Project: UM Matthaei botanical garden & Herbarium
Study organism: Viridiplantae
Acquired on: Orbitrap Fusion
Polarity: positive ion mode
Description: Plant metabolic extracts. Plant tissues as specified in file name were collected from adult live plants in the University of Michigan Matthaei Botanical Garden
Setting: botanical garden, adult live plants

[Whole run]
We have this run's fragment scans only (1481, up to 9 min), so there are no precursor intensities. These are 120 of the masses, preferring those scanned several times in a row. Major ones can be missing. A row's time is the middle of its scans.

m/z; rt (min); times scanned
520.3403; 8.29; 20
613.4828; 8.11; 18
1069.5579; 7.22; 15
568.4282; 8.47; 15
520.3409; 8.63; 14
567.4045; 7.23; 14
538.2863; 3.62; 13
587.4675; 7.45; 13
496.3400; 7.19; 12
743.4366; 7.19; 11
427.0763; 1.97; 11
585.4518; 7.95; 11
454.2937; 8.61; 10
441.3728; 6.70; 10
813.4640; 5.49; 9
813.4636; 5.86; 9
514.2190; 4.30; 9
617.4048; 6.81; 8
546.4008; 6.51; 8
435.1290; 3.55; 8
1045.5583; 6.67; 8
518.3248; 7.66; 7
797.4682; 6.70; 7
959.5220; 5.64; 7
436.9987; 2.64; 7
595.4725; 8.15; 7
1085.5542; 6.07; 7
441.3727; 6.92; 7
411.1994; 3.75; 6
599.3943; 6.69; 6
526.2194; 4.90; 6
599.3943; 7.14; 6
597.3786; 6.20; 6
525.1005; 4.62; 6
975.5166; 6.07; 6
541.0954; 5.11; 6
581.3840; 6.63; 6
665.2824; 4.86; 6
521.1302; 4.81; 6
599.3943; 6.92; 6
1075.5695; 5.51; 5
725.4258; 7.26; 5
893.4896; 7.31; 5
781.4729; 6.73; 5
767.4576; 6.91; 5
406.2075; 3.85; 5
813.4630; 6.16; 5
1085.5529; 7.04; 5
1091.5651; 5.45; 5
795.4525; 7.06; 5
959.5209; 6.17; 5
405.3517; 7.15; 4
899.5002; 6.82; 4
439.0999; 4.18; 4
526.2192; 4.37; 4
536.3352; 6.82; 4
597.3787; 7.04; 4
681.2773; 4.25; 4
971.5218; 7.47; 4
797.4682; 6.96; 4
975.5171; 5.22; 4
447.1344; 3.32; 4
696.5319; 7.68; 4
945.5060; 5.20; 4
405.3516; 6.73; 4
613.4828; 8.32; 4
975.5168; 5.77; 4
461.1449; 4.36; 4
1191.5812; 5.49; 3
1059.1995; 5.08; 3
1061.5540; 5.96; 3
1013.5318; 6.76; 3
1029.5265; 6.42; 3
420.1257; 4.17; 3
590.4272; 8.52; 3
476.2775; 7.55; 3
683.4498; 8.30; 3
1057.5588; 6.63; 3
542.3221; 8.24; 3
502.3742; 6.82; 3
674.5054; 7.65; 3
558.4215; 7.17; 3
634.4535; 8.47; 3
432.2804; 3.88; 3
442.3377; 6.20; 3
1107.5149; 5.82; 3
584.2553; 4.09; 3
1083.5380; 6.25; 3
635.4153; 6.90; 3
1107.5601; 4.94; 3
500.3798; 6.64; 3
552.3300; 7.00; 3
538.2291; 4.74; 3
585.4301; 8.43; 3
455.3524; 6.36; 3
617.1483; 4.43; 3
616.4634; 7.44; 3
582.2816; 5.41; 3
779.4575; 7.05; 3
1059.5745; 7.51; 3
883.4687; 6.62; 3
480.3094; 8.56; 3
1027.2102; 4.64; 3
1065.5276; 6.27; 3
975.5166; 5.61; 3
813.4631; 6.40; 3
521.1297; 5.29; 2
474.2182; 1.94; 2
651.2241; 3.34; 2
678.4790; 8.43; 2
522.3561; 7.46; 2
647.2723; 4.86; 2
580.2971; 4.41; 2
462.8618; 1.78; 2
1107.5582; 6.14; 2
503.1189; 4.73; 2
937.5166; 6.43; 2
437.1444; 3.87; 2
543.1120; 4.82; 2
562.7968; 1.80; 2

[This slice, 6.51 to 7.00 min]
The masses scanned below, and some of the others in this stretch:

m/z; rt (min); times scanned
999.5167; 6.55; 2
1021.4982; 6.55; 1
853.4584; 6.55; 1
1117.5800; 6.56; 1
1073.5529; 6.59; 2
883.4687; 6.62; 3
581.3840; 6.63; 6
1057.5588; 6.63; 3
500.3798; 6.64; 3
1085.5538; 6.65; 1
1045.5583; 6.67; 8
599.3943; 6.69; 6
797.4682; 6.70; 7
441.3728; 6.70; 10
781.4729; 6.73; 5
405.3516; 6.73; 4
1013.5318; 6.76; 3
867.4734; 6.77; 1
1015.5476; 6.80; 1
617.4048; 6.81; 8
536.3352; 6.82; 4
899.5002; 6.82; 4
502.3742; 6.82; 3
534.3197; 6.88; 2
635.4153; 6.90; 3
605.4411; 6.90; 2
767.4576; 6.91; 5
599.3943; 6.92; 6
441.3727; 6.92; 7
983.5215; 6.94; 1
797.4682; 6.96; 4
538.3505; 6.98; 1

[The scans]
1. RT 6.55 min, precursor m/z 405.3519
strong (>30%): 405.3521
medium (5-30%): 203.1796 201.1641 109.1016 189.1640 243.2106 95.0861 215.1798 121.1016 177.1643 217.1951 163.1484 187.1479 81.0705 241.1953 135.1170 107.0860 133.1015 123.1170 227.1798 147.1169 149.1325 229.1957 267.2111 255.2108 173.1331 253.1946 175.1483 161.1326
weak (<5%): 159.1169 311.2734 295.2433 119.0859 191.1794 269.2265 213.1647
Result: The ion is C30H45+. May be an in-source fragment.
Peaks: 405.3521 = C30H45+ (precursor) | 311.2734 = C23H35+ loss of C7H10 | 295.2433 = C22H31+ | 269.2265 = C20H29+ | 267.2111 = C20H27+ | 255.2108 = C19H27+ | 243.2106 = C18H27+ | 241.1953 = C18H25+ | 229.1957 = C17H25+ | 227.1798 = C17H23+ | 217.1951 = C16H25+ | 215.1798 = C16H23+ | 213.1647 = C16H21+ | 203.1796 = C15H23+ | 191.1794 = C14H23+ | 189.1640 = C14H21+ | 187.1479 = C14H19+ | 177.1643 = C13H21+ | 175.1483 = C13H19+ | 173.1331 = C13H17+ | 163.1484 = C12H19+ | 161.1326 = C12H17+ | 159.1169 = C12H15+ | 147.1169 = C11H15+ | 133.1015 = C10H13+ | 123.1170 = C9H15+ | 121.1016 = C9H13+ | 119.0859 = C9H11+ | 109.1016 = C8H13+ | 107.0860 = C8H11+ | 95.0861 = C7H11+ | 81.0705 = C6H9+

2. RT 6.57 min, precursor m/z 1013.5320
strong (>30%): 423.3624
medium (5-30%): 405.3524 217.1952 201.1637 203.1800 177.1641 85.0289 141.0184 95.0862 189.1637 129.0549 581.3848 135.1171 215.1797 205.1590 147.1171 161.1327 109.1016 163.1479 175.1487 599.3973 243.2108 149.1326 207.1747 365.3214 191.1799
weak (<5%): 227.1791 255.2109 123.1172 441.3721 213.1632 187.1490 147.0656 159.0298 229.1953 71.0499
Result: The ion is C51H81O20+.
Ranked candidates for C51H80O20 [M+H]+: 0.19 CC1OC(OC2C(OC3C(OC4CCC5(C)C(CCC6(C)C5CC=C5C7CC(C)(C)CC(OC=CC(=O)O)C7(C)CCC56C)C4(C)CO)OC(C(=O)O)C(O)C3O)OC(CO)C(O)C2O)C(O)C(O)C1O | 0.81 other
Peaks: 599.3973 = C36H55O7+ | 581.3848 = C36H53O6+ | 441.3721 = C30H49O2+ | 423.3624 = C30H47O+ | 405.3524 = C30H45+ | 365.3214 = C27H41+ | 255.2109 = C19H27+ | 243.2108 = C18H27+ | 227.1791 = C17H23+ | 217.1952 = C16H25+ | 215.1797 = C16H23+ | 207.1747 = C14H23O+ | 205.1590 = C14H21O+ | 203.1800 = C15H23+ | 191.1799 = C14H23+ | 189.1637 = C14H21+ | 187.1490 = C14H19+ | 177.1641 = C13H21+ | 175.1487 = C13H19+ | 163.1479 = C12H19+ | 161.1327 = C12H17+ | 159.0298 = C6H7O5+ | 147.1171 = C11H15+ | 147.0656 = C6H11O4+ | 141.0184 = C6H5O4+ | 129.0549 = C6H9O3+ | 123.1172 = C9H15+ | 109.1016 = C8H13+ | 95.0862 = C7H11+ | 85.0289 = C4H5O2+

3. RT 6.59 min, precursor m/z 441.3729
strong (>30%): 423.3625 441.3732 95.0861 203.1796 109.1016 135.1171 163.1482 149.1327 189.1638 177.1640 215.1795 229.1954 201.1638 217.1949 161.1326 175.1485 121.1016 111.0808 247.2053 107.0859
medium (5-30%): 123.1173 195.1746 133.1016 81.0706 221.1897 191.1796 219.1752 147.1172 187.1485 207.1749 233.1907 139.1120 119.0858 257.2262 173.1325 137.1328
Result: The ion is C30H49O2+. Class: Prenol lipids.
Peaks: 441.3732 = C30H49O2+ (precursor) | 423.3625 = C30H47O+ loss of H2O | 257.2262 = C19H29+ | 247.2053 = C17H27O+ | 233.1907 = C16H25O+ | 229.1954 = C17H25+ | 221.1897 = C15H25O+ | 219.1752 = C15H23O+ | 217.1949 = C16H25+ | 215.1795 = C16H23+ | 207.1749 = C14H23O+ | 203.1796 = C15H23+ | 195.1746 = C13H23O+ | 191.1796 = C14H23+ | 189.1638 = C14H21+ | 187.1485 = C14H19+ | 177.1640 = C13H21+ | 175.1485 = C13H19+ | 173.1325 = C13H17+ | 163.1482 = C12H19+ | 161.1326 = C12H17+ | 147.1172 = C11H15+ | 139.1120 = C9H15O+ | 137.1328 = C10H17+ | 133.1016 = C10H13+ | 123.1173 = C9H15+ | 121.1016 = C9H13+ | 119.0858 = C9H11+ | 111.0808 = C7H11O+ | 109.1016 = C8H13+ | 107.0859 = C8H11+ | 95.0861 = C7H11+ | 81.0706 = C6H9+

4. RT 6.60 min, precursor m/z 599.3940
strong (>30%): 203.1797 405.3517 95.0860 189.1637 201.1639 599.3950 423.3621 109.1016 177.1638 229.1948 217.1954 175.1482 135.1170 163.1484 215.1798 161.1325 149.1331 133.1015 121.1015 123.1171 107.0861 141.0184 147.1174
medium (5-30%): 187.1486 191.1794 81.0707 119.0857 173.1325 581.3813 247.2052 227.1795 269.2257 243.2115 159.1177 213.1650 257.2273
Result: The ion is C36H55O7+.
Peaks: 599.3950 = C36H55O7+ (precursor) | 423.3621 = C30H47O+ | 405.3517 = C30H45+ | 257.2273 = C19H29+ | 243.2115 = C18H27+ | 229.1948 = C17H25+ | 227.1795 = C17H23+ | 217.1954 = C16H25+ | 215.1798 = C16H23+ | 213.1650 = C16H21+ | 203.1797 = C15H23+ | 191.1794 = C14H23+ | 189.1637 = C14H21+ | 187.1486 = C14H19+ | 177.1638 = C13H21+ | 175.1482 = C13H19+ | 173.1325 = C13H17+ | 163.1484 = C12H19+ | 161.1325 = C12H17+ | 159.1177 = C12H15+ | 147.1174 = C11H15+ | 141.0184 = C6H5O4+ | 133.1015 = C10H13+ | 123.1171 = C9H15+ | 121.1015 = C9H13+ | 119.0857 = C9H11+ | 109.1016 = C8H13+ | 107.0861 = C8H11+ | 95.0860 = C7H11+ | 81.0707 = C6H9+

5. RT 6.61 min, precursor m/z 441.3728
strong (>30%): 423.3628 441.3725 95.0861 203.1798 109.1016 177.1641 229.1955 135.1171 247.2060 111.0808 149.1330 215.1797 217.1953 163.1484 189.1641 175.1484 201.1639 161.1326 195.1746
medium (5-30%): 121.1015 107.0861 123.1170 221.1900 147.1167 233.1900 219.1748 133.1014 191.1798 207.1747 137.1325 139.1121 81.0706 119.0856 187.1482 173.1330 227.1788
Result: The ion is C30H49O2+. Class: Prenol lipids.
Peaks: 441.3725 = C30H49O2+ (precursor) | 423.3628 = C30H47O+ loss of H2O | 247.2060 = C17H27O+ | 233.1900 = C16H25O+ | 229.1955 = C17H25+ | 221.1900 = C15H25O+ | 219.1748 = C15H23O+ | 217.1953 = C16H25+ | 215.1797 = C16H23+ | 207.1747 = C14H23O+ | 203.1798 = C15H23+ | 195.1746 = C13H23O+ | 191.1798 = C14H23+ | 189.1641 = C14H21+ | 187.1482 = C14H19+ | 177.1641 = C13H21+ | 175.1484 = C13H19+ | 173.1330 = C13H17+ | 163.1484 = C12H19+ | 161.1326 = C12H17+ | 147.1167 = C11H15+ | 139.1121 = C9H15O+ | 137.1325 = C10H17+ | 133.1014 = C10H13+ | 123.1170 = C9H15+ | 121.1015 = C9H13+ | 119.0856 = C9H11+ | 111.0808 = C7H11O+ | 109.1016 = C8H13+ | 107.0861 = C8H11+ | 95.0861 = C7H11+ | 81.0706 = C6H9+

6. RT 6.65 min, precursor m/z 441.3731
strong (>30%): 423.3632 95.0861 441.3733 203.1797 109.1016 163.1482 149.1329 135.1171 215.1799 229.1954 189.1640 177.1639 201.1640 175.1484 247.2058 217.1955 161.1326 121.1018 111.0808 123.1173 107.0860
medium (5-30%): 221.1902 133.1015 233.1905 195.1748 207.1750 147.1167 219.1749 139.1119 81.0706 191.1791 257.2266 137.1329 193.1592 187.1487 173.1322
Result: The ion is C30H49O2+. Class: Prenol lipids.
Peaks: 441.3733 = C30H49O2+ (precursor) | 423.3632 = C30H47O+ loss of H2O | 257.2266 = C19H29+ | 247.2058 = C17H27O+ | 233.1905 = C16H25O+ | 229.1954 = C17H25+ | 221.1902 = C15H25O+ | 219.1749 = C15H23O+ | 217.1955 = C16H25+ | 215.1799 = C16H23+ | 207.1750 = C14H23O+ | 203.1797 = C15H23+ | 195.1748 = C13H23O+ | 193.1592 = C13H21O+ | 191.1791 = C14H23+ | 189.1640 = C14H21+ | 187.1487 = C14H19+ | 177.1639 = C13H21+ | 175.1484 = C13H19+ | 173.1322 = C13H17+ | 163.1482 = C12H19+ | 161.1326 = C12H17+ | 147.1167 = C11H15+ | 139.1119 = C9H15O+ | 137.1329 = C10H17+ | 133.1015 = C10H13+ | 123.1173 = C9H15+ | 121.1018 = C9H13+ | 111.0808 = C7H11O+ | 109.1016 = C8H13+ | 107.0860 = C8H11+ | 95.0861 = C7H11+ | 81.0706 = C6H9+

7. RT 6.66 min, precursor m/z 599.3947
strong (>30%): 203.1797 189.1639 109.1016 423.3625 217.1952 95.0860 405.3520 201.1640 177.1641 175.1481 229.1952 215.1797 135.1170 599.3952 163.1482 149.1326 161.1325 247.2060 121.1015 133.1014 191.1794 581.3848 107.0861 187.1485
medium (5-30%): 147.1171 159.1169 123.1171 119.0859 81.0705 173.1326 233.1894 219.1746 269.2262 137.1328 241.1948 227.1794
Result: The ion is C36H55O7+.
Peaks: 599.3952 = C36H55O7+ (precursor) | 581.3848 = C36H53O6+ loss of H2O | 423.3625 = C30H47O+ | 405.3520 = C30H45+ | 269.2262 = C20H29+ | 247.2060 = C17H27O+ | 241.1948 = C18H25+ | 229.1952 = C17H25+ | 227.1794 = C17H23+ | 219.1746 = C15H23O+ | 217.1952 = C16H25+ | 215.1797 = C16H23+ | 203.1797 = C15H23+ | 191.1794 = C14H23+ | 189.1639 = C14H21+ | 187.1485 = C14H19+ | 177.1641 = C13H21+ | 175.1481 = C13H19+ | 173.1326 = C13H17+ | 163.1482 = C12H19+ | 161.1325 = C12H17+ | 159.1169 = C12H15+ | 147.1171 = C11H15+ | 137.1328 = C10H17+ | 133.1014 = C10H13+ | 123.1171 = C9H15+ | 121.1015 = C9H13+ | 119.0859 = C9H11+ | 109.1016 = C8H13+ | 107.0861 = C8H11+ | 95.0860 = C7H11+ | 81.0705 = C6H9+

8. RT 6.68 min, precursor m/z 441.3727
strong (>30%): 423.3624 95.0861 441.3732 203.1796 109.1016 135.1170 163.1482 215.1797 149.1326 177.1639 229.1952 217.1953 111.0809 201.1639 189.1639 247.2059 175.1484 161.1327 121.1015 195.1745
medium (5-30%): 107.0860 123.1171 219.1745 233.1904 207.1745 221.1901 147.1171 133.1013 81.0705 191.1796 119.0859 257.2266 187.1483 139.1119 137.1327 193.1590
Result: The ion is C30H49O2+. Class: Prenol lipids.
Peaks: 441.3732 = C30H49O2+ (precursor) | 423.3624 = C30H47O+ loss of H2O | 257.2266 = C19H29+ | 247.2059 = C17H27O+ | 233.1904 = C16H25O+ | 229.1952 = C17H25+ | 221.1901 = C15H25O+ | 219.1745 = C15H23O+ | 217.1953 = C16H25+ | 215.1797 = C16H23+ | 207.1745 = C14H23O+ | 203.1796 = C15H23+ | 195.1745 = C13H23O+ | 193.1590 = C13H21O+ | 191.1796 = C14H23+ | 189.1639 = C14H21+ | 187.1483 = C14H19+ | 177.1639 = C13H21+ | 175.1484 = C13H19+ | 163.1482 = C12H19+ | 161.1327 = C12H17+ | 147.1171 = C11H15+ | 139.1119 = C9H15O+ | 137.1327 = C10H17+ | 133.1013 = C10H13+ | 123.1171 = C9H15+ | 121.1015 = C9H13+ | 119.0859 = C9H11+ | 111.0809 = C7H11O+ | 109.1016 = C8H13+ | 107.0860 = C8H11+ | 95.0861 = C7H11+ | 81.0705 = C6H9+

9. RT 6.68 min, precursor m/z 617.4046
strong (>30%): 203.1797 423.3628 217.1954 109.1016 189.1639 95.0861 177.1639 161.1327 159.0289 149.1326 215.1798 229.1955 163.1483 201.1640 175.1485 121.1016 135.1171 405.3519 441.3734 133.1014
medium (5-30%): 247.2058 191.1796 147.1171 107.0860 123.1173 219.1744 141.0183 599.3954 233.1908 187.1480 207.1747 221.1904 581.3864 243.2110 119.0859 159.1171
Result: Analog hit: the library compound | CC(=O)OCC1(C)C(OC(C)=O)CCC2(C)CC3CCC4=C(CC(=O)C5C4(C)CCC(OC(C)=O)C5(C)C)CC3(C)CC21 | [M+H]+ | delta +18.0106 | +H2O. That gives C36H57O8+. Reads as water added: a hydrated form, or a less dehydrated ion of the same compound. The scaffold is a hypothesis.
Peaks: 599.3954 = C36H55O7+ loss of H2O | 581.3864 = C36H53O6+ loss of 2 H2O | 441.3734 = C30H49O2+ | 423.3628 = C30H47O+ | 405.3519 = C30H45+ | 247.2058 = C17H27O+ | 233.1908 = C16H25O+ | 229.1955 = C17H25+ | 221.1904 = C15H25O+ | 219.1744 = C15H23O+ | 217.1954 = C16H25+ | 215.1798 = C16H23+ | 207.1747 = C14H23O+ | 203.1797 = C15H23+ | 191.1796 = C14H23+ | 189.1639 = C14H21+ | 187.1480 = C14H19+ | 177.1639 = C13H21+ | 175.1485 = C13H19+ | 163.1483 = C12H19+ | 161.1327 = C12H17+ | 159.1171 = C12H15+ | 159.0289 = C6H7O5+ | 147.1171 = C11H15+ | 141.0183 = C6H5O4+ | 133.1014 = C10H13+ | 123.1173 = C9H15+ | 121.1016 = C9H13+ | 119.0859 = C9H11+ | 109.1016 = C8H13+ | 107.0860 = C8H11+ | 95.0861 = C7H11+

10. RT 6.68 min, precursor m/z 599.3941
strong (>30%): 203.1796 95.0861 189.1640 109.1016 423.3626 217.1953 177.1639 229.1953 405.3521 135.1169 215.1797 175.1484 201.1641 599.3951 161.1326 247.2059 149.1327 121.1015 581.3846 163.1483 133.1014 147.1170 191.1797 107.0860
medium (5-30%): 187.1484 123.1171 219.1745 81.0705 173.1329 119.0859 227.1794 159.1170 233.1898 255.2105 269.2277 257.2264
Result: The ion is C36H55O7+.
Peaks: 599.3951 = C36H55O7+ (precursor) | 581.3846 = C36H53O6+ loss of H2O | 423.3626 = C30H47O+ | 405.3521 = C30H45+ | 269.2277 = C20H29+ | 257.2264 = C19H29+ | 255.2105 = C19H27+ | 247.2059 = C17H27O+ | 233.1898 = C16H25O+ | 229.1953 = C17H25+ | 227.1794 = C17H23+ | 219.1745 = C15H23O+ | 217.1953 = C16H25+ | 215.1797 = C16H23+ | 203.1796 = C15H23+ | 191.1797 = C14H23+ | 189.1640 = C14H21+ | 187.1484 = C14H19+ | 177.1639 = C13H21+ | 175.1484 = C13H19+ | 173.1329 = C13H17+ | 163.1483 = C12H19+ | 161.1326 = C12H17+ | 159.1170 = C12H15+ | 147.1170 = C11H15+ | 133.1014 = C10H13+ | 123.1171 = C9H15+ | 121.1015 = C9H13+ | 119.0859 = C9H11+ | 109.1016 = C8H13+ | 107.0860 = C8H11+ | 95.0861 = C7H11+ | 81.0705 = C6H9+

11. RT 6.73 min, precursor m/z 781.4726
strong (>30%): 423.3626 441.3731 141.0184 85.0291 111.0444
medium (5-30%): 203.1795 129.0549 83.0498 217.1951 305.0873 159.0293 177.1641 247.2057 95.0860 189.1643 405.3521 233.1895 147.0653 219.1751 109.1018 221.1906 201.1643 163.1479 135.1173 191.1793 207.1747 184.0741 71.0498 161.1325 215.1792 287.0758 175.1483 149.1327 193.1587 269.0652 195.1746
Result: Ion C42H69O13+, likely [M+H]+ of C42H68O13; structure open. Class: Prenol lipids.
Peaks: 441.3731 = C30H49O2+ | 423.3626 = C30H47O+ | 405.3521 = C30H45+ | 305.0873 = C12H17O9+ | 287.0758 = C12H15O8+ | 269.0652 = C12H13O7+ | 247.2057 = C17H27O+ | 221.1906 = C15H25O+ | 219.1751 = C15H23O+ | 217.1951 = C16H25+ | 215.1792 = C16H23+ | 207.1747 = C14H23O+ | 203.1795 = C15H23+ | 195.1746 = C13H23O+ | 193.1587 = C13H21O+ | 191.1793 = C14H23+ | 189.1643 = C14H21+ | 177.1641 = C13H21+ | 175.1483 = C13H19+ | 163.1479 = C12H19+ | 161.1325 = C12H17+ | 159.0293 = C6H7O5+ | 147.0653 = C6H11O4+ | 141.0184 = C6H5O4+ | 129.0549 = C6H9O3+ | 111.0444 = C6H7O2+ | 109.1018 = C8H13+ | 95.0860 = C7H11+ | 85.0291 = C4H5O2+ | 83.0498 = C5H7O+ | 71.0498 = C4H7O+

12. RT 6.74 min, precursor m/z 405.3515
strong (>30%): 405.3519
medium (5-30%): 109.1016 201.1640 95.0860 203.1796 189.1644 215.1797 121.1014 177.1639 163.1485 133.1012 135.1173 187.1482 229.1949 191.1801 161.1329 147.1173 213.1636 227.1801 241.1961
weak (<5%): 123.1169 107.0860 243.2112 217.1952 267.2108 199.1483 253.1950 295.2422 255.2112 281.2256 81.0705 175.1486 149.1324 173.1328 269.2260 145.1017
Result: The ion is C30H45+. May be an in-source fragment.
Peaks: 405.3519 = C30H45+ (precursor) | 295.2422 = C22H31+ | 269.2260 = C20H29+ | 267.2108 = C20H27+ | 255.2112 = C19H27+ | 253.1950 = C19H25+ | 243.2112 = C18H27+ | 241.1961 = C18H25+ | 229.1949 = C17H25+ | 227.1801 = C17H23+ | 217.1952 = C16H25+ | 215.1797 = C16H23+ | 213.1636 = C16H21+ | 203.1796 = C15H23+ | 199.1483 = C15H19+ | 191.1801 = C14H23+ | 189.1644 = C14H21+ | 187.1482 = C14H19+ | 177.1639 = C13H21+ | 175.1486 = C13H19+ | 173.1328 = C13H17+ | 163.1485 = C12H19+ | 161.1329 = C12H17+ | 147.1173 = C11H15+ | 145.1017 = C11H13+ | 133.1012 = C10H13+ | 123.1169 = C9H15+ | 121.1014 = C9H13+ | 109.1016 = C8H13+ | 107.0860 = C8H11+ | 95.0860 = C7H11+ | 81.0705 = C6H9+

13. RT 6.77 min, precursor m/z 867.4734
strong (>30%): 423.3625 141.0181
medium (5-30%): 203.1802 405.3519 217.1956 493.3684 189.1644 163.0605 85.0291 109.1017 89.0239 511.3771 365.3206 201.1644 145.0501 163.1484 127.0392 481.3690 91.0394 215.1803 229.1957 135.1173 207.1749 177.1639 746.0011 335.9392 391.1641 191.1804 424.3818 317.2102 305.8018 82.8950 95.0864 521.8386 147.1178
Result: The ion is C45H71O16+.
Peaks: 493.3684 = C33H49O3+ | 481.3690 = C32H49O3+ | 423.3625 = C30H47O+ | 405.3519 = C30H45+ | 365.3206 = C27H41+ | 229.1957 = C17H25+ | 217.1956 = C16H25+ | 215.1803 = C16H23+ | 207.1749 = C14H23O+ | 203.1802 = C15H23+ | 191.1804 = C14H23+ | 189.1644 = C14H21+ | 177.1639 = C13H21+ | 163.1484 = C12H19+ | 163.0605 = C6H11O5+ | 147.1178 = C11H15+ | 145.0501 = C6H9O4+ | 141.0181 = C6H5O4+ | 127.0392 = C6H7O3+ | 109.1017 = C8H13+ | 95.0864 = C7H11+ | 91.0394 = C3H7O3+ | 89.0239 = C3H5O3+ | 85.0291 = C4H5O2+

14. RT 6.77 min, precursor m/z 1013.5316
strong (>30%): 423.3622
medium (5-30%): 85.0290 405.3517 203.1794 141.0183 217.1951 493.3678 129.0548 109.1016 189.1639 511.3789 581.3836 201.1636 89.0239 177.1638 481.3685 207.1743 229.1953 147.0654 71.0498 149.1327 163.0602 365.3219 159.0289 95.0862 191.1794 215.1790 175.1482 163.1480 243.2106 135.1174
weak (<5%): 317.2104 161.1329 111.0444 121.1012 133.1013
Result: The ion is C51H81O20+.
Ranked candidates for C51H80O20 [M+H]+: 0.20 CC1OC(OC2C(OC3C(OC4CCC5(C)C(CCC6(C)C5CC=C5C7CC(C)(C)CC(OC=CC(=O)O)C7(C)CCC56C)C4(C)CO)OC(C(=O)O)C(O)C3O)OC(CO)C(O)C2O)C(O)C(O)C1O | 0.80 other
Peaks: 581.3836 = C36H53O6+ | 511.3789 = C33H51O4+ | 493.3678 = C33H49O3+ | 481.3685 = C32H49O3+ | 423.3622 = C30H47O+ | 405.3517 = C30H45+ | 365.3219 = C27H41+ | 243.2106 = C18H27+ | 229.1953 = C17H25+ | 217.1951 = C16H25+ | 207.1743 = C14H23O+ | 203.1794 = C15H23+ | 191.1794 = C14H23+ | 189.1639 = C14H21+ | 177.1638 = C13H21+ | 175.1482 = C13H19+ | 163.1480 = C12H19+ | 163.0602 = C6H11O5+ | 161.1329 = C12H17+ | 159.0289 = C6H7O5+ | 147.0654 = C6H11O4+ | 141.0183 = C6H5O4+ | 133.1013 = C10H13+ | 129.0548 = C6H9O3+ | 121.1012 = C9H13+ | 111.0444 = C6H7O2+ | 109.1016 = C8H13+ | 95.0862 = C7H11+ | 89.0239 = C3H5O3+ | 85.0290 = C4H5O2+ | 71.0498 = C4H7O+

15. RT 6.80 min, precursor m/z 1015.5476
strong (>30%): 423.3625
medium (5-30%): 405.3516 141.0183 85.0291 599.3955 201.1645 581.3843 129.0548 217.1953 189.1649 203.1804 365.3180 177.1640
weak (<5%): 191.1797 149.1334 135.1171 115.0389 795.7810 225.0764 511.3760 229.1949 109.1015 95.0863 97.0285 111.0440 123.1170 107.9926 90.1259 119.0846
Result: The ion is C51H83O20+.
Peaks: 599.3955 = C36H55O7+ | 581.3843 = C36H53O6+ | 423.3625 = C30H47O+ | 405.3516 = C30H45+ | 229.1949 = C17H25+ | 225.0764 = C11H13O5+ | 217.1953 = C16H25+ | 203.1804 = C15H23+ | 191.1797 = C14H23+ | 189.1649 = C14H21+ | 177.1640 = C13H21+ | 141.0183 = C6H5O4+ | 129.0548 = C6H9O3+ | 115.0389 = C5H7O3+ | 109.1015 = C8H13+ | 95.0863 = C7H11+ | 85.0291 = C4H5O2+

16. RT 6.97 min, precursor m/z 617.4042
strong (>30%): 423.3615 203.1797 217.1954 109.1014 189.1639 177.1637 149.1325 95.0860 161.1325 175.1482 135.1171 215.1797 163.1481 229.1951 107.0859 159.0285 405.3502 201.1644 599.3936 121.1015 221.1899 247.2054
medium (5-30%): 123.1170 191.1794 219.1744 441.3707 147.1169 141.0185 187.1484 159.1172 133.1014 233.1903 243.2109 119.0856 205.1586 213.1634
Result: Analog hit: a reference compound | CC(=O)OCC1(C)C(OC(C)=O)CCC2(C)CC3CCC4C(=CC(=O)C5C(C)(C)C(OC(C)=O)CCC45C)CC3(C)CC21 | [M+H]+ | delta +18.0106 | +H2O. Ion formula C36H57O8+. Reads as water added: a hydrated form, or a less dehydrated ion of the same compound. The scaffold is a hypothesis.
Peaks: 599.3936 = C36H55O7+ loss of H2O | 423.3615 = C30H47O+ | 247.2054 = C17H27O+ | 233.1903 = C16H25O+ | 229.1951 = C17H25+ | 221.1899 = C15H25O+ | 219.1744 = C15H23O+ | 217.1954 = C16H25+ | 215.1797 = C16H23+ | 205.1586 = C14H21O+ | 203.1797 = C15H23+ | 191.1794 = C14H23+ | 189.1639 = C14H21+ | 187.1484 = C14H19+ | 177.1637 = C13H21+ | 175.1482 = C13H19+ | 163.1481 = C12H19+ | 161.1325 = C12H17+ | 159.1172 = C12H15+ | 159.0285 = C6H7O5+ | 147.1169 = C11H15+ | 141.0185 = C6H5O4+ | 133.1014 = C10H13+ | 123.1170 = C9H15+ | 121.1015 = C9H13+ | 119.0856 = C9H11+ | 109.1014 = C8H13+ | 107.0859 = C8H11+ | 95.0860 = C7H11+

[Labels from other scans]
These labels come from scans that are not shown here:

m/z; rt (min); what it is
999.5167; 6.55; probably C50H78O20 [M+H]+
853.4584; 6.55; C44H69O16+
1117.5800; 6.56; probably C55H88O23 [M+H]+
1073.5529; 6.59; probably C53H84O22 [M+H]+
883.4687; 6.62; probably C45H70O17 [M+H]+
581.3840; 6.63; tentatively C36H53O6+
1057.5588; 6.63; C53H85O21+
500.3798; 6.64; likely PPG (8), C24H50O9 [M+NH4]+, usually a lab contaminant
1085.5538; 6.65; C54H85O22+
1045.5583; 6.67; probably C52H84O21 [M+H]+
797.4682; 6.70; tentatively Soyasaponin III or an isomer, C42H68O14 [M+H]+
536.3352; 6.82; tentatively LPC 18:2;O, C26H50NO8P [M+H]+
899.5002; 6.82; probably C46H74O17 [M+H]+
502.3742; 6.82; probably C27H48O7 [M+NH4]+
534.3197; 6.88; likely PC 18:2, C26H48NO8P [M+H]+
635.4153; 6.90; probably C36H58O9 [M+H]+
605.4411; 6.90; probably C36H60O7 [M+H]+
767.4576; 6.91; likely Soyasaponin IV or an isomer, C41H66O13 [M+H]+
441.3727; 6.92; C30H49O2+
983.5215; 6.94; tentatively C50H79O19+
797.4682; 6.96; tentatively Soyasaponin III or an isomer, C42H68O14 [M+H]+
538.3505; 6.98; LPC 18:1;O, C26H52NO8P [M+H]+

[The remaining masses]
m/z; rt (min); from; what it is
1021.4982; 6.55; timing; probably [M+Na]+ of the molecule that gives 999.5167 (C50H78O20)
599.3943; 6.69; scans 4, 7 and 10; C36H55O7+
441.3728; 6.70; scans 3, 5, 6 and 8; C30H49O2+
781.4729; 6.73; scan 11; probably C42H68O13 [M+H]+
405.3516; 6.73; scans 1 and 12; C30H45+
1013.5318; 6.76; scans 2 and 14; C51H81O20+
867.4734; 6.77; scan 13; C45H71O16+
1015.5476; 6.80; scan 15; C51H83O20+
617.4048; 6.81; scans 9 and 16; C36H57O8+
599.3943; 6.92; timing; probably [M+H-2H2O]+ of the molecule that gives 635.4153 (C36H58O9)

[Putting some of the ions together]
- At 6.55 min, 2 masses probably come from one molecule, C50H78O20: 999.5167 [M+H]+ and 1021.4982 [M+Na]+.
- At 6.90 min, 2 masses probably come from one molecule, C36H58O9: 635.4153 [M+H]+ and 599.3943 [M+H-2H2O]+.